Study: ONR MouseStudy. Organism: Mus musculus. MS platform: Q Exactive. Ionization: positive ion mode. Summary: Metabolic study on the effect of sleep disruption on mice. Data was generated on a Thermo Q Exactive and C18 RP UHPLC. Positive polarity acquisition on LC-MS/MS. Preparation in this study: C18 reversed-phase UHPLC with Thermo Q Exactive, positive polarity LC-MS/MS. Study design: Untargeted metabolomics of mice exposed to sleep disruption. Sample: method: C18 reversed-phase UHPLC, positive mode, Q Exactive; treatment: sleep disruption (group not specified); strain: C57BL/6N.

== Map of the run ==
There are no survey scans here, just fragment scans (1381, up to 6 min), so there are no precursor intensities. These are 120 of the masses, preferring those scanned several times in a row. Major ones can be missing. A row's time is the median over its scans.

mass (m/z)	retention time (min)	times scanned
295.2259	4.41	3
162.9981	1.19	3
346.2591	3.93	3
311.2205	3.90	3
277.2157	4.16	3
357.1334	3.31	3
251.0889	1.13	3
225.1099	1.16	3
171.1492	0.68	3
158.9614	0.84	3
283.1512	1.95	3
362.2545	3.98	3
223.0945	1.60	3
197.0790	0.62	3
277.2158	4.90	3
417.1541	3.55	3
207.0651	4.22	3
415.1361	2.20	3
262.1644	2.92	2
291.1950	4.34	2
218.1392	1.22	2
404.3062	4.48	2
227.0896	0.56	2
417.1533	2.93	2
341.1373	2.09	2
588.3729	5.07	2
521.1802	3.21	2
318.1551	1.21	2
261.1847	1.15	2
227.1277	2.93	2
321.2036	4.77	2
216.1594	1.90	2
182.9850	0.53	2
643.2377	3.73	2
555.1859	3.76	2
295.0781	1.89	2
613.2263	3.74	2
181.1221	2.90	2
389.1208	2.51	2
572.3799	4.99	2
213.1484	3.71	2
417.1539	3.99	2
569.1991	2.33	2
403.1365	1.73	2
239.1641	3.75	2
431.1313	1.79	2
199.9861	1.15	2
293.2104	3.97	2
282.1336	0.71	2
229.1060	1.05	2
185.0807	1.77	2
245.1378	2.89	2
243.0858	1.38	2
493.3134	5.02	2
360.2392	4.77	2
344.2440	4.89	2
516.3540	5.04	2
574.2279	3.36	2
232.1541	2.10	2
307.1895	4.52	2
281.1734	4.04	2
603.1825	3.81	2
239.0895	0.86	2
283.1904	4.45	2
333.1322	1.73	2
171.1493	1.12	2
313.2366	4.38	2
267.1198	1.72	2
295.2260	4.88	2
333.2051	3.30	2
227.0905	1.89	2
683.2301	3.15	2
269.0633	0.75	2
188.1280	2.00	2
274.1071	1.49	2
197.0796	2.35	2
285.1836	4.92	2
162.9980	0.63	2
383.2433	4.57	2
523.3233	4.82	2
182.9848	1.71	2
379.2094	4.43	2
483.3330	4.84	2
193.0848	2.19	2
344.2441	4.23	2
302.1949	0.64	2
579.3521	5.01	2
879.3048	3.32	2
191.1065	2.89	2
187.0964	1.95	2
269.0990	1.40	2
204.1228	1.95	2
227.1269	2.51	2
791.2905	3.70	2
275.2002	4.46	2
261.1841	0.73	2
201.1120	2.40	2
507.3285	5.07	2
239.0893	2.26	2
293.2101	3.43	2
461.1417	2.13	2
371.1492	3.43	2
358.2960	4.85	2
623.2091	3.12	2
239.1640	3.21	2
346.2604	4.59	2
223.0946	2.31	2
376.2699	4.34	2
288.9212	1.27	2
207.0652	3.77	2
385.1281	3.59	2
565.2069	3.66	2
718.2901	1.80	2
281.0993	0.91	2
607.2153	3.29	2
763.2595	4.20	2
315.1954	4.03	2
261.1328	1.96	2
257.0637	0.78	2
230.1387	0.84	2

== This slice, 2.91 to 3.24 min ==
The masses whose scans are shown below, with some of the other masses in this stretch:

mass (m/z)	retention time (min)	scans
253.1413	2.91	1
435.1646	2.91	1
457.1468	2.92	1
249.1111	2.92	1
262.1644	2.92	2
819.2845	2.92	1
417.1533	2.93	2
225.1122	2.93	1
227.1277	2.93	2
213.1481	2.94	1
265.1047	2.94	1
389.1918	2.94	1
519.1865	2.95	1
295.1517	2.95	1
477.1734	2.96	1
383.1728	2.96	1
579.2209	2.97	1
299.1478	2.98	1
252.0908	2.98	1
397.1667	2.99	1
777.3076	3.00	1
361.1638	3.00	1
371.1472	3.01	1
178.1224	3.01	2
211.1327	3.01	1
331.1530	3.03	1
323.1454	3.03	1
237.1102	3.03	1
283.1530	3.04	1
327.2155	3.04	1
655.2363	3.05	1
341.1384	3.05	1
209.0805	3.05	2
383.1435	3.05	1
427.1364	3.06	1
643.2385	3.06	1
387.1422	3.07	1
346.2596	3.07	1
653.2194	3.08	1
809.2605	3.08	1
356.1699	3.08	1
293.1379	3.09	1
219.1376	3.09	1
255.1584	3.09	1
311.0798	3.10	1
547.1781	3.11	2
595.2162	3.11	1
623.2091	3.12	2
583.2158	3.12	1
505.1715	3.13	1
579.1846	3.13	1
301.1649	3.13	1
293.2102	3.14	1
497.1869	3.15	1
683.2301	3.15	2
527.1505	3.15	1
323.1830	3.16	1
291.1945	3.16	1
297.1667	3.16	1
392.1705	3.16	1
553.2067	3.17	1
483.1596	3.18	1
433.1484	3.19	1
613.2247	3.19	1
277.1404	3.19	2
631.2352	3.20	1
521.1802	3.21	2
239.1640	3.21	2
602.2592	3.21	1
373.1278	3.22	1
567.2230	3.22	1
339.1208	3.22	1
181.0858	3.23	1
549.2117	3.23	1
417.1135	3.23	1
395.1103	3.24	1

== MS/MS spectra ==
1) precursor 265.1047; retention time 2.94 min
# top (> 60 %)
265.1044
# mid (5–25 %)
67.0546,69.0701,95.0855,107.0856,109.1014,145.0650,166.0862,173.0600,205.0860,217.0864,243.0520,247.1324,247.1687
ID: Best ion formula, uncertain: C12H18NaO5+.
Peak formulas, by exact mass: m/z 67.0546 C5H7+ | m/z 69.0701 C5H9+ | m/z 95.0855 C7H11+ | m/z 107.0856 C8H11+ | m/z 109.1014 C8H13+ | m/z 145.0650 C10H9O+ | m/z 173.0600 C11H9O2+ | m/z 205.0860 C12H13O3+ | m/z 265.1044 precursor

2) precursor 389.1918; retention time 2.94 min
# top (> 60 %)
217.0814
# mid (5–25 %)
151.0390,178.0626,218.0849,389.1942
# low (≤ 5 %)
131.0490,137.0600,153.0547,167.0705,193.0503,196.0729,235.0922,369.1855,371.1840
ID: Best ion formula, uncertain: C20H30NaO6+.

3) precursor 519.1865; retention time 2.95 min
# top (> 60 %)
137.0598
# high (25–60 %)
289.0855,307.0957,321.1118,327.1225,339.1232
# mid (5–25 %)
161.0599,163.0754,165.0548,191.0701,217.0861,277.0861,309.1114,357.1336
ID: Ion formula C26H31O11+; adduct and structure open.
Peak formulas, by exact mass: m/z 137.0598 C8H9O2+ | m/z 161.0599 C10H9O2+ | m/z 163.0754 C10H11O2+ | m/z 165.0548 C9H9O3+ | m/z 191.0701 C11H11O3+ | m/z 217.0861 C13H13O3+ | m/z 277.0861 C18H13O3+ | m/z 307.0957 C19H15O4+ | m/z 309.1114 C19H17O4+ | m/z 321.1118 C20H17O4+ | m/z 327.1225 C19H19O5+ | m/z 339.1232 C20H19O5+ | m/z 357.1336 C20H21O6+

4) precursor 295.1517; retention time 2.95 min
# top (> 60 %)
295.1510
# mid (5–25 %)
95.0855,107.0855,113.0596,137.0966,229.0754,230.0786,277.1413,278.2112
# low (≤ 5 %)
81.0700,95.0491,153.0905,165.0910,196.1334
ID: Neutral losses: H2O to 277.1413. By mass alone: 137.0966 C9H13O+, 107.0855 C8H11+, 95.0855 C7H11+, 81.0700 C6H9+. No formula scored well. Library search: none.

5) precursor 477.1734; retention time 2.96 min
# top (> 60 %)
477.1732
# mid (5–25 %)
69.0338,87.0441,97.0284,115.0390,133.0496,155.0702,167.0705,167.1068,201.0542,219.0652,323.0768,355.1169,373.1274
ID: Best ion formula, uncertain: C22H30NaO10+. This spectrum alone may not be enough to confirm it.
Peak formulas, by exact mass: m/z 69.0338 C4H5O+ | m/z 87.0441 C4H7O2+ | m/z 97.0284 C5H5O2+ | m/z 115.0390 C5H7O3+ | m/z 133.0496 C5H9O4+ | m/z 155.0702 C8H11O3+ | m/z 167.0705 C9H11O3+ | m/z 167.1068 C10H15O2+ | m/z 201.0542 C12H9O3+ | m/z 219.0652 C12H11O4+ | m/z 323.0768 C15H15O8+ | m/z 477.1732 precursor

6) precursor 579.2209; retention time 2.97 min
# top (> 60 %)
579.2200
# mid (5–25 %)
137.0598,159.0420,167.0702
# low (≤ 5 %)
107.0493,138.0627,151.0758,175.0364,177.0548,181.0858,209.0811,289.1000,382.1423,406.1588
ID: Best ion formula, uncertain: C30H36NaO10+. This scan alone may not settle the call.
Peak formulas, by exact mass: m/z 107.0493 C7H7O+ | m/z 137.0598 C8H9O2+ | m/z 151.0758 C9H11O2+ | m/z 159.0420 C8H8NaO2+ | m/z 167.0702 C9H11O3+ | m/z 175.0364 C8H8NaO3+ | m/z 177.0548 C10H9O3+ | m/z 181.0858 C10H13O3+ | m/z 209.0811 C11H13O4+ | m/z 382.1423 C22H22O6+• | m/z 579.2200 precursor

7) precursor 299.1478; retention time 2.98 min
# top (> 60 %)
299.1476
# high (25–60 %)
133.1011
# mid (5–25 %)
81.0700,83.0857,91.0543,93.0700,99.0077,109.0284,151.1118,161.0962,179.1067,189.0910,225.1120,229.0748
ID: Likely formula C15H22O6 ([M+H]+, ion C15H23O6+).
Peak formulas, by exact mass: m/z 81.0700 C6H9+ | m/z 83.0857 C6H11+ | m/z 91.0543 C7H7+ | m/z 93.0700 C7H9+ | m/z 99.0077 C4H3O3+ | m/z 109.0284 C6H5O2+ | m/z 133.1011 C10H13+ | m/z 151.1118 C10H15O+ | m/z 161.0962 C11H13O+ | m/z 179.1067 C11H15O2+ | m/z 189.0910 C12H13O2+ | m/z 225.1120 C12H17O4+ (loss of C3H6O2) | m/z 299.1476 precursor

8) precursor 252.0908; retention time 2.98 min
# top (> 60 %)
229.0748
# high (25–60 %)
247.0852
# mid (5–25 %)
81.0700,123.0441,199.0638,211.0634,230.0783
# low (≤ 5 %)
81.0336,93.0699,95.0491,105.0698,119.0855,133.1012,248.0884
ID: Likely metal adduct ion.

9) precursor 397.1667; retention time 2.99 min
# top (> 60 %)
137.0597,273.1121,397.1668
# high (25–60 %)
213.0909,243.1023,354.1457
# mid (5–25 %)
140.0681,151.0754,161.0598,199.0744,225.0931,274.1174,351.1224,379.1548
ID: Ion formula C23H25O6+; adduct and structure open.
Peak formulas, by exact mass: m/z 137.0597 C8H9O2+ | m/z 151.0754 C9H11O2+ | m/z 161.0598 C10H9O2+ | m/z 199.0744 C13H11O2+ | m/z 213.0909 C14H13O2+ | m/z 243.1023 C15H15O3+ | m/z 273.1121 C16H17O4+ | m/z 351.1224 C21H19O5+ (loss of C2H6O) | m/z 354.1457 C21H22O5+• | m/z 379.1548 C23H23O5+ (loss of H2O) | m/z 397.1668 precursor

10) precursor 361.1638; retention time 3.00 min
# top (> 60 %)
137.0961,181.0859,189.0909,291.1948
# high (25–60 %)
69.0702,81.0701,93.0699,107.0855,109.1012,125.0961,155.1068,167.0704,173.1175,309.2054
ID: Best ion formula, uncertain: C20H25O6+. This scan alone may not settle the call.
Peak formulas, by exact mass: m/z 69.0702 C5H9+ | m/z 81.0701 C6H9+ | m/z 93.0699 C7H9+ | m/z 107.0855 C8H11+ | m/z 109.1012 C8H13+ | m/z 125.0961 C8H13O+ | m/z 137.0961 C9H13O+ | m/z 155.1068 C9H15O2+ | m/z 167.0704 C9H11O3+ | m/z 173.1175 C9H17O3+ | m/z 181.0859 C10H13O3+ | m/z 189.0909 C12H13O2+

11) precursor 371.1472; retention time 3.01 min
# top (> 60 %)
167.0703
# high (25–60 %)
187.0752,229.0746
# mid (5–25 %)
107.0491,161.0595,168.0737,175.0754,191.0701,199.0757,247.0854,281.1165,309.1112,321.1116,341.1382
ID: Best ion formula, uncertain: C21H23O6+.
Chance of each structure for C21H24O7 [M+H-H2O]+: Simulanol, COc1cc(C2Oc3c(OC)cc(C=CCO)cc3C2CO)cc(OC)c1O 20% | not listed 80%
Peak formulas, by exact mass: m/z 107.0491 C7H7O+ | m/z 161.0595 C10H9O2+ | m/z 167.0703 C9H11O3+ | m/z 175.0754 C11H11O2+ | m/z 187.0752 C12H11O2+ | m/z 191.0701 C11H11O3+ | m/z 199.0757 C13H11O2+ | m/z 281.1165 C18H17O3+ (loss of C3H6O3) | m/z 309.1112 C19H17O4+ (loss of C2H6O2) | m/z 321.1116 C20H17O4+ | m/z 341.1382 C20H21O5+ (loss of CH2O)

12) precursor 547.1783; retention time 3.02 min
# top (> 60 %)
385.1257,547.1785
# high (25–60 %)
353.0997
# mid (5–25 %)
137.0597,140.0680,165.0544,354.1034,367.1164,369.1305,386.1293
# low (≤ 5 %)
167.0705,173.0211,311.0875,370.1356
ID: Likely formula C25H32O12 ([M+Na]+, ion C25H32NaO12+). Likely class: Prenol lipids.
Chance of each structure for C25H32O12 [M+Na]+: Ligstroside, CC=C1C(OC2OC(CO)C(O)C(O)C2O)OC=C(C(=O)OC)C1CC(=O)OCCc1ccc(O)cc1 50% | CC=C1C(OC2OC(CO)C(O)C(O)C2O)OC=C(C(=O)OC)C1CC(=O)Oc1ccccc1CCO 4% | not listed 46%
Peak formulas, by exact mass: m/z 137.0597 C8H9O2+ | m/z 165.0544 C9H9O3+ | m/z 311.0875 C16H16NaO5+ | m/z 353.0997 C18H18NaO6+ | m/z 367.1164 C19H20NaO6+ | m/z 369.1305 C19H22NaO6+ | m/z 385.1257 C19H22NaO7+ | m/z 547.1785 precursor

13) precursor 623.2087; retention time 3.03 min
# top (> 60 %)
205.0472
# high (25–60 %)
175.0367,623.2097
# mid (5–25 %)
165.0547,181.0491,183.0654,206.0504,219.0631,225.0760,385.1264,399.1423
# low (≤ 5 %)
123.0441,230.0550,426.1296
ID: Best ion formula, uncertain: C31H36NaO12+.
Peak formulas, by exact mass: m/z 123.0441 C7H7O2+ | m/z 165.0547 C9H9O3+ | m/z 175.0367 C8H8NaO3+ | m/z 181.0491 C9H9O4+ | m/z 183.0654 C9H11O4+ | m/z 205.0472 C9H10NaO4+ | m/z 219.0631 C10H12NaO4+ | m/z 225.0760 C11H13O5+ | m/z 623.2097 precursor

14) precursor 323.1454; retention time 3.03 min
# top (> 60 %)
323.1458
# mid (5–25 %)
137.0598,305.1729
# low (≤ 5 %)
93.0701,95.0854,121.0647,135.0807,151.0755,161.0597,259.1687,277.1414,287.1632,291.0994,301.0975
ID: Ion formula C15H24NaO6+; adduct and structure open. This ion alone may not settle the call.
Peak formulas, by exact mass: m/z 93.0701 C7H9+ | m/z 95.0854 C7H11+ | m/z 121.0647 C8H9O+ | m/z 135.0807 C9H11O+ | m/z 137.0598 C8H9O2+ | m/z 151.0755 C9H11O2+ | m/z 161.0597 C10H9O2+ | m/z 277.1414 C14H22NaO4+ (loss of CH2O2) | m/z 323.1458 precursor

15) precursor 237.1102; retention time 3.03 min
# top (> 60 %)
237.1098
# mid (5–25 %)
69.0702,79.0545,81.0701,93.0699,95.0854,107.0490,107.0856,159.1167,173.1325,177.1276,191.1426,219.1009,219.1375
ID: Best ion formula, uncertain: C11H18NaO4+.
Peak formulas, by exact mass: m/z 69.0702 C5H9+ | m/z 79.0545 C6H7+ | m/z 81.0701 C6H9+ | m/z 93.0699 C7H9+ | m/z 95.0854 C7H11+ | m/z 107.0490 C7H7O+ | m/z 107.0856 C8H11+ | m/z 237.1098 precursor

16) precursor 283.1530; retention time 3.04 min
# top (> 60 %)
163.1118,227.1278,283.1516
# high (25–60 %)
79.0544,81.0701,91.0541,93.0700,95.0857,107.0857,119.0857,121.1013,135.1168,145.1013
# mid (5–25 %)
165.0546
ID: Neutral losses: C6H10O5 to 121.1013. Formula candidates: C15H23O5+, score 0.70. Assuming C15H23O5+: assigned ions: 227.1278 C12H19O4+, 165.0546 C9H9O3+, 163.1118 C11H15O+, 145.1013 C11H13+, 135.1168 C10H15+, 121.1013 C9H13+, 119.0857 C9H11+, 107.0857 C8H11+, 95.0857 C7H11+, 93.0700 C7H9+, 91.0541 C7H7+, 81.0701 C6H9+, 79.0544 C6H7+. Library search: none. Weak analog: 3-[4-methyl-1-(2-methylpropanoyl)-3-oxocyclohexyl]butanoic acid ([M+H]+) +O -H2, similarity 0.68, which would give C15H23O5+.

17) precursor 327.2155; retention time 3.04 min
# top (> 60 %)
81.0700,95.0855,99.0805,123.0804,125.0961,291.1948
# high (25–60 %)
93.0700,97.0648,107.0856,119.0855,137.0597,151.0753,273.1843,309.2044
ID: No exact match. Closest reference: FA 18:3;O2 ([M+H-H2O]+ 293.2111), shifted by +34.0055 (+H2O2). Ion formula C18H31O5+. The scaffold is a hypothesis.
Peak formulas, by exact mass: m/z 81.0700 C6H9+ | m/z 93.0700 C7H9+ | m/z 95.0855 C7H11+ | m/z 97.0648 C6H9O+ | m/z 107.0856 C8H11+ | m/z 119.0855 C9H11+ | m/z 123.0804 C8H11O+ | m/z 125.0961 C8H13O+ | m/z 151.0753 C9H11O2+ | m/z 309.2044 C18H29O4+ (loss of H2O)

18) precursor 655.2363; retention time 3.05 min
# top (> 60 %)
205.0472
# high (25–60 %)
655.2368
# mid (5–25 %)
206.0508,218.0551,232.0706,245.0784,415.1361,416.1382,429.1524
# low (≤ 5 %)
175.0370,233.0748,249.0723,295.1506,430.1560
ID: Likely formula C32H40O13 ([M+Na]+, ion C32H40NaO13+).
Chance of each structure for C32H40O13 [M+Na]+: COc1cc(C(O)C(CO)Oc2c(OC)cc(C(O)C(CO)Oc3c(OC)cc(C=CCO)cc3OC)cc2OC)ccc1O (in silico) 8% | COc1cc(C(O)C(CO)Oc2c(OC)cc(C=CCO)cc2OC)ccc1OC(CO)C(O)c1cc(OC)c(O)c(OC)c1 (in silico) 3% | not listed 89%
Peak formulas, by exact mass: m/z 175.0370 C8H8NaO3+ | m/z 205.0472 C9H10NaO4+ | m/z 218.0551 C10H11NaO4+• | m/z 232.0706 C11H13NaO4+• | m/z 245.0784 C12H14NaO4+ | m/z 249.0723 C11H14NaO5+ | m/z 655.2368 precursor

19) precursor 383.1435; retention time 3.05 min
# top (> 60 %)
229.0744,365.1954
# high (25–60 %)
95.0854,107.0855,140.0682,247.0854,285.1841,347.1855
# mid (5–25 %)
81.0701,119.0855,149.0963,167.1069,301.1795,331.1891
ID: Best ion formula, uncertain: C20H24NaO6+. This scan alone may not settle the call.

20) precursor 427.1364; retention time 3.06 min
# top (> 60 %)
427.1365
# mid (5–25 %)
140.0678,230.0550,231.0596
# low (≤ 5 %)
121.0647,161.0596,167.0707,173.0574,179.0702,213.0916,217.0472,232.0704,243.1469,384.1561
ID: Likely formula C21H24O8 ([M+Na]+, ion C21H24NaO8+).
Peak formulas, by exact mass: m/z 121.0647 C8H9O+ | m/z 161.0596 C10H9O2+ | m/z 167.0707 C9H11O3+ | m/z 173.0574 C9H10NaO2+ | m/z 179.0702 C10H11O3+ | m/z 213.0916 C14H13O2+ | m/z 217.0472 C10H10NaO4+ | m/z 230.0550 C11H11NaO4+• | m/z 232.0704 C11H13NaO4+• | m/z 427.1365 precursor

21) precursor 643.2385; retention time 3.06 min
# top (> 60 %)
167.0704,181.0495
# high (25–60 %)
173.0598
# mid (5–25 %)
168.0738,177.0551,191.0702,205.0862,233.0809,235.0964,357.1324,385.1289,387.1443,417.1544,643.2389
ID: Likely formula C33H38O13 ([M+H]+, ion C33H39O13+).
Peak formulas, by exact mass: m/z 167.0704 C9H11O3+ | m/z 173.0598 C11H9O2+ | m/z 177.0551 C10H9O3+ | m/z 181.0495 C9H9O4+ | m/z 191.0702 C11H11O3+ | m/z 205.0862 C12H13O3+ | m/z 233.0809 C13H13O4+ | m/z 235.0964 C13H15O4+ | m/z 357.1324 C20H21O6+ | m/z 385.1289 C21H21O7+ | m/z 387.1443 C21H23O7+ | m/z 417.1544 C22H25O8+ | m/z 643.2389 precursor

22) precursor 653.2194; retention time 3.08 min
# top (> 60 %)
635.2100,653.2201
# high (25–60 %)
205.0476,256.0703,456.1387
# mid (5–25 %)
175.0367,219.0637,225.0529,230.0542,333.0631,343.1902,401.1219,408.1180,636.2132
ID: Likely formula C32H38O13 ([M+Na]+, ion C32H38NaO13+).
Peak formulas, by exact mass: m/z 175.0367 C8H8NaO3+ | m/z 205.0476 C9H10NaO4+ | m/z 225.0529 C12H10NaO3+ | m/z 230.0542 C11H11NaO4+• | m/z 256.0703 C13H13NaO4+• | m/z 635.2100 C32H36NaO12+ (loss of H2O) | m/z 653.2201 precursor

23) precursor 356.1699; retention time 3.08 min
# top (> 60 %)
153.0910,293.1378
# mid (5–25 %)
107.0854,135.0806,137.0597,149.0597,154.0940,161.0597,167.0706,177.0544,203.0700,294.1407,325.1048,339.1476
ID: Likely formula C17H22O7 ([M+NH4]+, ion C17H26NO7+).
Peak formulas, by exact mass: m/z 107.0854 C8H11+ | m/z 135.0806 C9H11O+ | m/z 137.0597 C8H9O2+ | m/z 149.0597 C9H9O2+ | m/z 153.0910 C9H13O2+ | m/z 161.0597 C10H9O2+ | m/z 167.0706 C9H11O3+ | m/z 177.0544 C10H9O3+ | m/z 293.1378 C16H21O5+ (loss of CH5NO2)

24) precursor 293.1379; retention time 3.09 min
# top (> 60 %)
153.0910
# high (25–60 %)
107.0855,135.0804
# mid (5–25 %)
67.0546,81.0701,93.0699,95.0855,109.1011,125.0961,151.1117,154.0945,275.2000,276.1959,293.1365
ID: Best ion formula, uncertain: C16H21O5+.
Peak formulas, by exact mass: m/z 67.0546 C5H7+ | m/z 81.0701 C6H9+ | m/z 93.0699 C7H9+ | m/z 95.0855 C7H11+ | m/z 107.0855 C8H11+ | m/z 109.1011 C8H13+ | m/z 125.0961 C8H13O+ | m/z 135.0804 C9H11O+ | m/z 151.1117 C10H15O+ | m/z 153.0910 C9H13O2+ | m/z 293.1365 precursor

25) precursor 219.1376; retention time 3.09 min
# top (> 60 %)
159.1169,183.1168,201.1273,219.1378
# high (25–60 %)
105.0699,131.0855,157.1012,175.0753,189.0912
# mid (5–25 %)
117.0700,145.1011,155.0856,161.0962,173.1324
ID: Ion formula C14H19O2+; adduct and structure open.
Peak formulas, by exact mass: m/z 105.0699 C8H9+ | m/z 117.0700 C9H9+ | m/z 131.0855 C10H11+ (loss of C4H8O2) | m/z 145.1011 C11H13+ (loss of C3H6O2) | m/z 155.0856 C12H11+ | m/z 157.1012 C12H13+ (loss of C2H6O2) | m/z 159.1169 C12H15+ (loss of C2H4O2) | m/z 161.0962 C11H13O+ (loss of C3H6O) | m/z 173.1324 C13H17+ (loss of CH2O2) | m/z 175.0753 C11H11O2+ (loss of C3H8) | m/z 183.1168 C14H15+ (loss of 2 H2O) | m/z 189.0912 C12H13O2+ (loss of C2H6) | m/z 201.1273 C14H17O+ (loss of H2O) | m/z 219.1378 precursor

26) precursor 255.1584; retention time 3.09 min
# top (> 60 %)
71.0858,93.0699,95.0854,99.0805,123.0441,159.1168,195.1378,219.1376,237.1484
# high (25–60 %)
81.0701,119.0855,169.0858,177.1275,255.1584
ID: Ion formula C14H23O4+; adduct and structure open.
Peak formulas, by exact mass: m/z 71.0858 C5H11+ | m/z 81.0701 C6H9+ | m/z 93.0699 C7H9+ | m/z 95.0854 C7H11+ | m/z 99.0805 C6H11O+ | m/z 119.0855 C9H11+ | m/z 123.0441 C7H7O2+ | m/z 159.1168 C12H15+ | m/z 169.0858 C9H13O3+ (loss of C5H10O) | m/z 177.1275 C12H17O+ (loss of C2H6O3) | m/z 195.1378 C12H19O2+ (loss of C2H4O2) | m/z 219.1376 C14H19O2+ (loss of 2 H2O) | m/z 237.1484 C14H21O3+ (loss of H2O) | m/z 255.1584 precursor

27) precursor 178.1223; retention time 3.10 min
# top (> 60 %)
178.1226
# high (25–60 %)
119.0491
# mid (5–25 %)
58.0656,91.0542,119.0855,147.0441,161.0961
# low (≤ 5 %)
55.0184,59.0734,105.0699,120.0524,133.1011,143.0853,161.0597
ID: Ion formula C11H16NO+; adduct and structure open.
Chance of each structure for C11H16NO [M]+: (2-formylphenyl)methyl-trimethylazanium, C[N+](C)(C)Cc1ccccc1C=O 16% | trimethyl(phenacyl)azanium, C[N+](C)(C)CC(=O)c1ccccc1 9% | (3-formylphenyl)methyl-trimethylazanium, C[N+](C)(C)Cc1cccc(C=O)c1 6% | not listed 69%
Peak formulas, by exact mass: m/z 58.0656 C3H8N+ | m/z 91.0542 C7H7+ (loss of C4H9NO) | m/z 105.0699 C8H9+ (loss of C3H7NO) | m/z 119.0491 C8H7O+ (loss of C3H9N) | m/z 119.0855 C9H11+ (loss of C2H5NO) | m/z 133.1011 C10H13+ (loss of CH3NO) | m/z 161.0961 C11H13O+ (loss of NH3) | m/z 178.1226 precursor

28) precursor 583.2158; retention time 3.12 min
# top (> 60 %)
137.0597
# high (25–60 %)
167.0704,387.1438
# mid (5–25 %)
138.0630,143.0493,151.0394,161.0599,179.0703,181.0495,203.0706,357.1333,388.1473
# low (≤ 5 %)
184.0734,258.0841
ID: Ion formula C31H35O11+; adduct and structure open.
Peak formulas, by exact mass: m/z 137.0597 C8H9O2+ | m/z 143.0493 C10H7O+ | m/z 151.0394 C8H7O3+ | m/z 161.0599 C10H9O2+ | m/z 167.0704 C9H11O3+ | m/z 179.0703 C10H11O3+ | m/z 181.0495 C9H9O4+ | m/z 203.0706 C12H11O3+ | m/z 357.1333 C20H21O6+ | m/z 387.1438 C21H23O7+

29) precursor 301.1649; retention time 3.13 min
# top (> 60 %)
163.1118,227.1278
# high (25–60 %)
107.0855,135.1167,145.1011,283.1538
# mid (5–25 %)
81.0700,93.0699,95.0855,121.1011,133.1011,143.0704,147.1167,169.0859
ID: Likely formula C15H24O6 ([M+H]+, ion C15H25O6+).
Peak formulas, by exact mass: m/z 81.0700 C6H9+ | m/z 93.0699 C7H9+ | m/z 95.0855 C7H11+ | m/z 107.0855 C8H11+ | m/z 121.1011 C9H13+ | m/z 133.1011 C10H13+ | m/z 135.1167 C10H15+ | m/z 143.0704 C7H11O3+ | m/z 145.1011 C11H13+ | m/z 147.1167 C11H15+ | m/z 163.1118 C11H15O+ | m/z 169.0859 C9H13O3+ | m/z 227.1278 C12H19O4+ (loss of C3H6O2) | m/z 283.1538 C15H23O5+ (loss of H2O)

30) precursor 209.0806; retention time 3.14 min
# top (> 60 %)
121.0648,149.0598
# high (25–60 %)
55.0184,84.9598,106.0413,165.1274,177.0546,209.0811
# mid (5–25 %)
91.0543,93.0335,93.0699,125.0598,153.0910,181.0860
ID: Ion formula C11H13O4+; adduct and structure open.
Peak formulas, by exact mass: m/z 55.0184 C3H3O+ | m/z 91.0543 C7H7+ | m/z 93.0335 C6H5O+ | m/z 93.0699 C7H9+ | m/z 106.0413 C7H6O+• | m/z 121.0648 C8H9O+ (loss of C3H4O3) | m/z 125.0598 C7H9O2+ (loss of C4H4O2) | m/z 149.0598 C9H9O2+ (loss of C2H4O2) | m/z 153.0910 C9H13O2+ (loss of C2O2) | m/z 177.0546 C10H9O3+ (loss of CH4O) | m/z 181.0860 C10H13O3+ (loss of CO) | m/z 209.0811 precursor

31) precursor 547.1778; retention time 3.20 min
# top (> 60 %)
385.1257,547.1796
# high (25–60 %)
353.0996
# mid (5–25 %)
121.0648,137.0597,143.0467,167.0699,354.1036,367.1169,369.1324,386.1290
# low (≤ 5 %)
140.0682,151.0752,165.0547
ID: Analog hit: a known compound | COC(=O)C1=COC(OC2OC(CO)C(O)C(O)C2O)C(=CCOC(=O)C=Cc2ccccc2)C1CC(=O)OCCc1ccc(O)cc1 | [M+Na]+ | delta -146.0368 | -C9H6O2. Ion C25H32NaO12+, neutral C25H32O12. The link is tentative.
Peak formulas, by exact mass: m/z 121.0648 C8H9O+ | m/z 137.0597 C8H9O2+ | m/z 143.0467 C8H8NaO+ | m/z 353.0996 C18H18NaO6+ | m/z 367.1169 C19H20NaO6+ | m/z 385.1257 C19H22NaO7+ | m/z 547.1796 precursor

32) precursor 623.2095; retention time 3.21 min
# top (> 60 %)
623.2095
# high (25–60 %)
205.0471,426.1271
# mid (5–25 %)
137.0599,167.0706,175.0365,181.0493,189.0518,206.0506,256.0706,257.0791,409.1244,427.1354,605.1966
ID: Likely formula C31H36O12 ([M+Na]+, ion C31H36NaO12+). Likely class: Furanoid lignans.
Peak formulas, by exact mass: m/z 137.0599 C8H9O2+ | m/z 167.0706 C9H11O3+ | m/z 175.0365 C8H8NaO3+ | m/z 181.0493 C9H9O4+ | m/z 189.0518 C9H10NaO3+ | m/z 205.0471 C9H10NaO4+ | m/z 256.0706 C13H13NaO4+• | m/z 409.1244 C21H22NaO7+ | m/z 426.1271 C21H23NaO8+• | m/z 427.1354 C21H24NaO8+ | m/z 605.1966 C31H34NaO11+ (loss of H2O) | m/z 623.2095 precursor

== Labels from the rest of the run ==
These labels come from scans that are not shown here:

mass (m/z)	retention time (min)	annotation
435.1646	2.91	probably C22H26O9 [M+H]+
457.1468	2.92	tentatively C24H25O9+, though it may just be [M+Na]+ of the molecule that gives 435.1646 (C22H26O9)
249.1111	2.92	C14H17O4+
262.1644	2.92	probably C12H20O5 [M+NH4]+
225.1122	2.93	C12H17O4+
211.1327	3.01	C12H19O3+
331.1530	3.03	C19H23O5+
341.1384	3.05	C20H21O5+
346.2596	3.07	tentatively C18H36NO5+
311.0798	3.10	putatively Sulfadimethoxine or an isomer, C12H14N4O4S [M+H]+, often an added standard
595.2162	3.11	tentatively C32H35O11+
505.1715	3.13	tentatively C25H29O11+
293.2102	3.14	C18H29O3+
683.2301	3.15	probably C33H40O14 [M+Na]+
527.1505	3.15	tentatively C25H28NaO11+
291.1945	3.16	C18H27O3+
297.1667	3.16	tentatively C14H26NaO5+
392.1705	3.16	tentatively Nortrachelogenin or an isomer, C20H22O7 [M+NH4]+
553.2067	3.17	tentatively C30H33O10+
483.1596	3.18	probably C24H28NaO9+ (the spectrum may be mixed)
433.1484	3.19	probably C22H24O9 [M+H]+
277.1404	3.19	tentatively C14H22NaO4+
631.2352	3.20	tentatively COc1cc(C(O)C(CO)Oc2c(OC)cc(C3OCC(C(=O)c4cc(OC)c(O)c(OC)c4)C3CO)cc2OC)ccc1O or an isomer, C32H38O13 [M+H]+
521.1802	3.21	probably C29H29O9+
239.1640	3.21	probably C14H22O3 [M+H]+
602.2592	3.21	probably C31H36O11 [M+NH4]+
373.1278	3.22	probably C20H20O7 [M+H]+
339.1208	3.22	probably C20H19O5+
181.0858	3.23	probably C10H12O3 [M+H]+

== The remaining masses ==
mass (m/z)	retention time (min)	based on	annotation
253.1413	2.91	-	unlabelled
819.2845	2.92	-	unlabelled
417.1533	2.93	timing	probably [M+H-H2O]+ of the molecule that gives 435.1646 (C22H26O9)
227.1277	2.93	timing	probably [M+H-H2O]+ of the molecule that gives 262.1644 (C12H20O5)
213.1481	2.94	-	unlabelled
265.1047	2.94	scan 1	tentatively C12H18NaO5+
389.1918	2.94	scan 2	tentatively C20H30NaO6+
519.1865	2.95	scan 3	C26H31O11+
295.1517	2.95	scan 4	unlabelled
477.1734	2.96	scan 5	tentatively C22H30NaO10+
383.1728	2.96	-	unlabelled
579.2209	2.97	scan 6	tentatively C30H36NaO10+
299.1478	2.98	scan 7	probably C15H22O6 [M+H]+
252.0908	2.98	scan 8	probably a metal adduct ion
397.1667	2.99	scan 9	C23H25O6+
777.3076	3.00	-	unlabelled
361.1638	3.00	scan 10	tentatively C20H25O6+
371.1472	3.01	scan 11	tentatively C21H23O6+
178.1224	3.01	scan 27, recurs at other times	C11H16NO+ (perhaps background, or a peak's tail)
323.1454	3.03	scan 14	probably C15H24NaO6+
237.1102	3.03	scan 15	tentatively C11H18NaO4+
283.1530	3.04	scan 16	unlabelled
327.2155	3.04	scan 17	C18H31O5+
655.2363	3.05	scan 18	probably C32H40O13 [M+Na]+
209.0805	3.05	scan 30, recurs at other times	C11H13O4+ (perhaps background, or a peak's tail)
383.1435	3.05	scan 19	tentatively C20H24NaO6+
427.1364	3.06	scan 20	probably C21H24O8 [M+Na]+
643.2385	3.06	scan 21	probably C33H38O13 [M+H]+
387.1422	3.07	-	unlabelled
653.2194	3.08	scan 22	probably C32H38O13 [M+Na]+
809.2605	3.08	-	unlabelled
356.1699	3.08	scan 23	probably C17H22O7 [M+NH4]+
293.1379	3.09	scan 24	tentatively C16H21O5+
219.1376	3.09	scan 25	C14H19O2+
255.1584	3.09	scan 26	C14H23O4+
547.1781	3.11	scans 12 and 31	probably C25H32O12 [M+Na]+
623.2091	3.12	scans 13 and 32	probably C31H36O12 [M+Na]+
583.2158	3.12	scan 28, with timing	probably [M+H-H2O]+ of the molecule that gives 623.2091 (C31H36O12)
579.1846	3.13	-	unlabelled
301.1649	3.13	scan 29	probably C15H24O6 [M+H]+
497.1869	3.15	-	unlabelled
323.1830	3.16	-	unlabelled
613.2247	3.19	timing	probably [M+H-H2O]+ of the molecule that gives 631.2352 (C32H38O13)
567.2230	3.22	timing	probably [M+H-H2O]+ of the molecule that gives 602.2592 (C31H36O11)
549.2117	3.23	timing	probably [M+H-2H2O]+ of the molecule that gives 602.2592 (C31H36O11)
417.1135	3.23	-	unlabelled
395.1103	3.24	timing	probably [M+Na]+ of the molecule that gives 373.1278 (C20H20O7)

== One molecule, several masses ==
- At 2.91 min, 2 masses probably come from one molecule, C22H26O9: 435.1646 [M+H]+ and 417.1533 [M+H-H2O]+.
- At 2.92 min, 2 masses probably come from one molecule, C12H20O5: 262.1644 [M+NH4]+ and 227.1277 [M+H-H2O]+.
- At 3.12 min, 2 masses probably come from one molecule, C31H36O12: 623.2091 [M+Na]+ and 583.2158 [M+H-H2O]+.
- At 3.20 min, 2 masses probably come from one molecule, tentatively COc1cc(C(O)C(CO)Oc2c(OC)cc(C3OCC(C(=O)c4cc(OC)c(O)c(OC)c4)C3CO)cc2OC)ccc1O or an isomer (C32H38O13): 631.2352 [M+H]+ and 613.2247 [M+H-H2O]+.
- At 3.21 min, 3 masses probably come from one molecule, C31H36O11: 602.2592 [M+NH4]+, 567.2230 [M+H-H2O]+ and 549.2117 [M+H-2H2O]+.
- At 3.22 min, 2 masses probably come from one molecule, C20H20O7: 373.1278 [M+H]+ and 395.1103 [M+Na]+.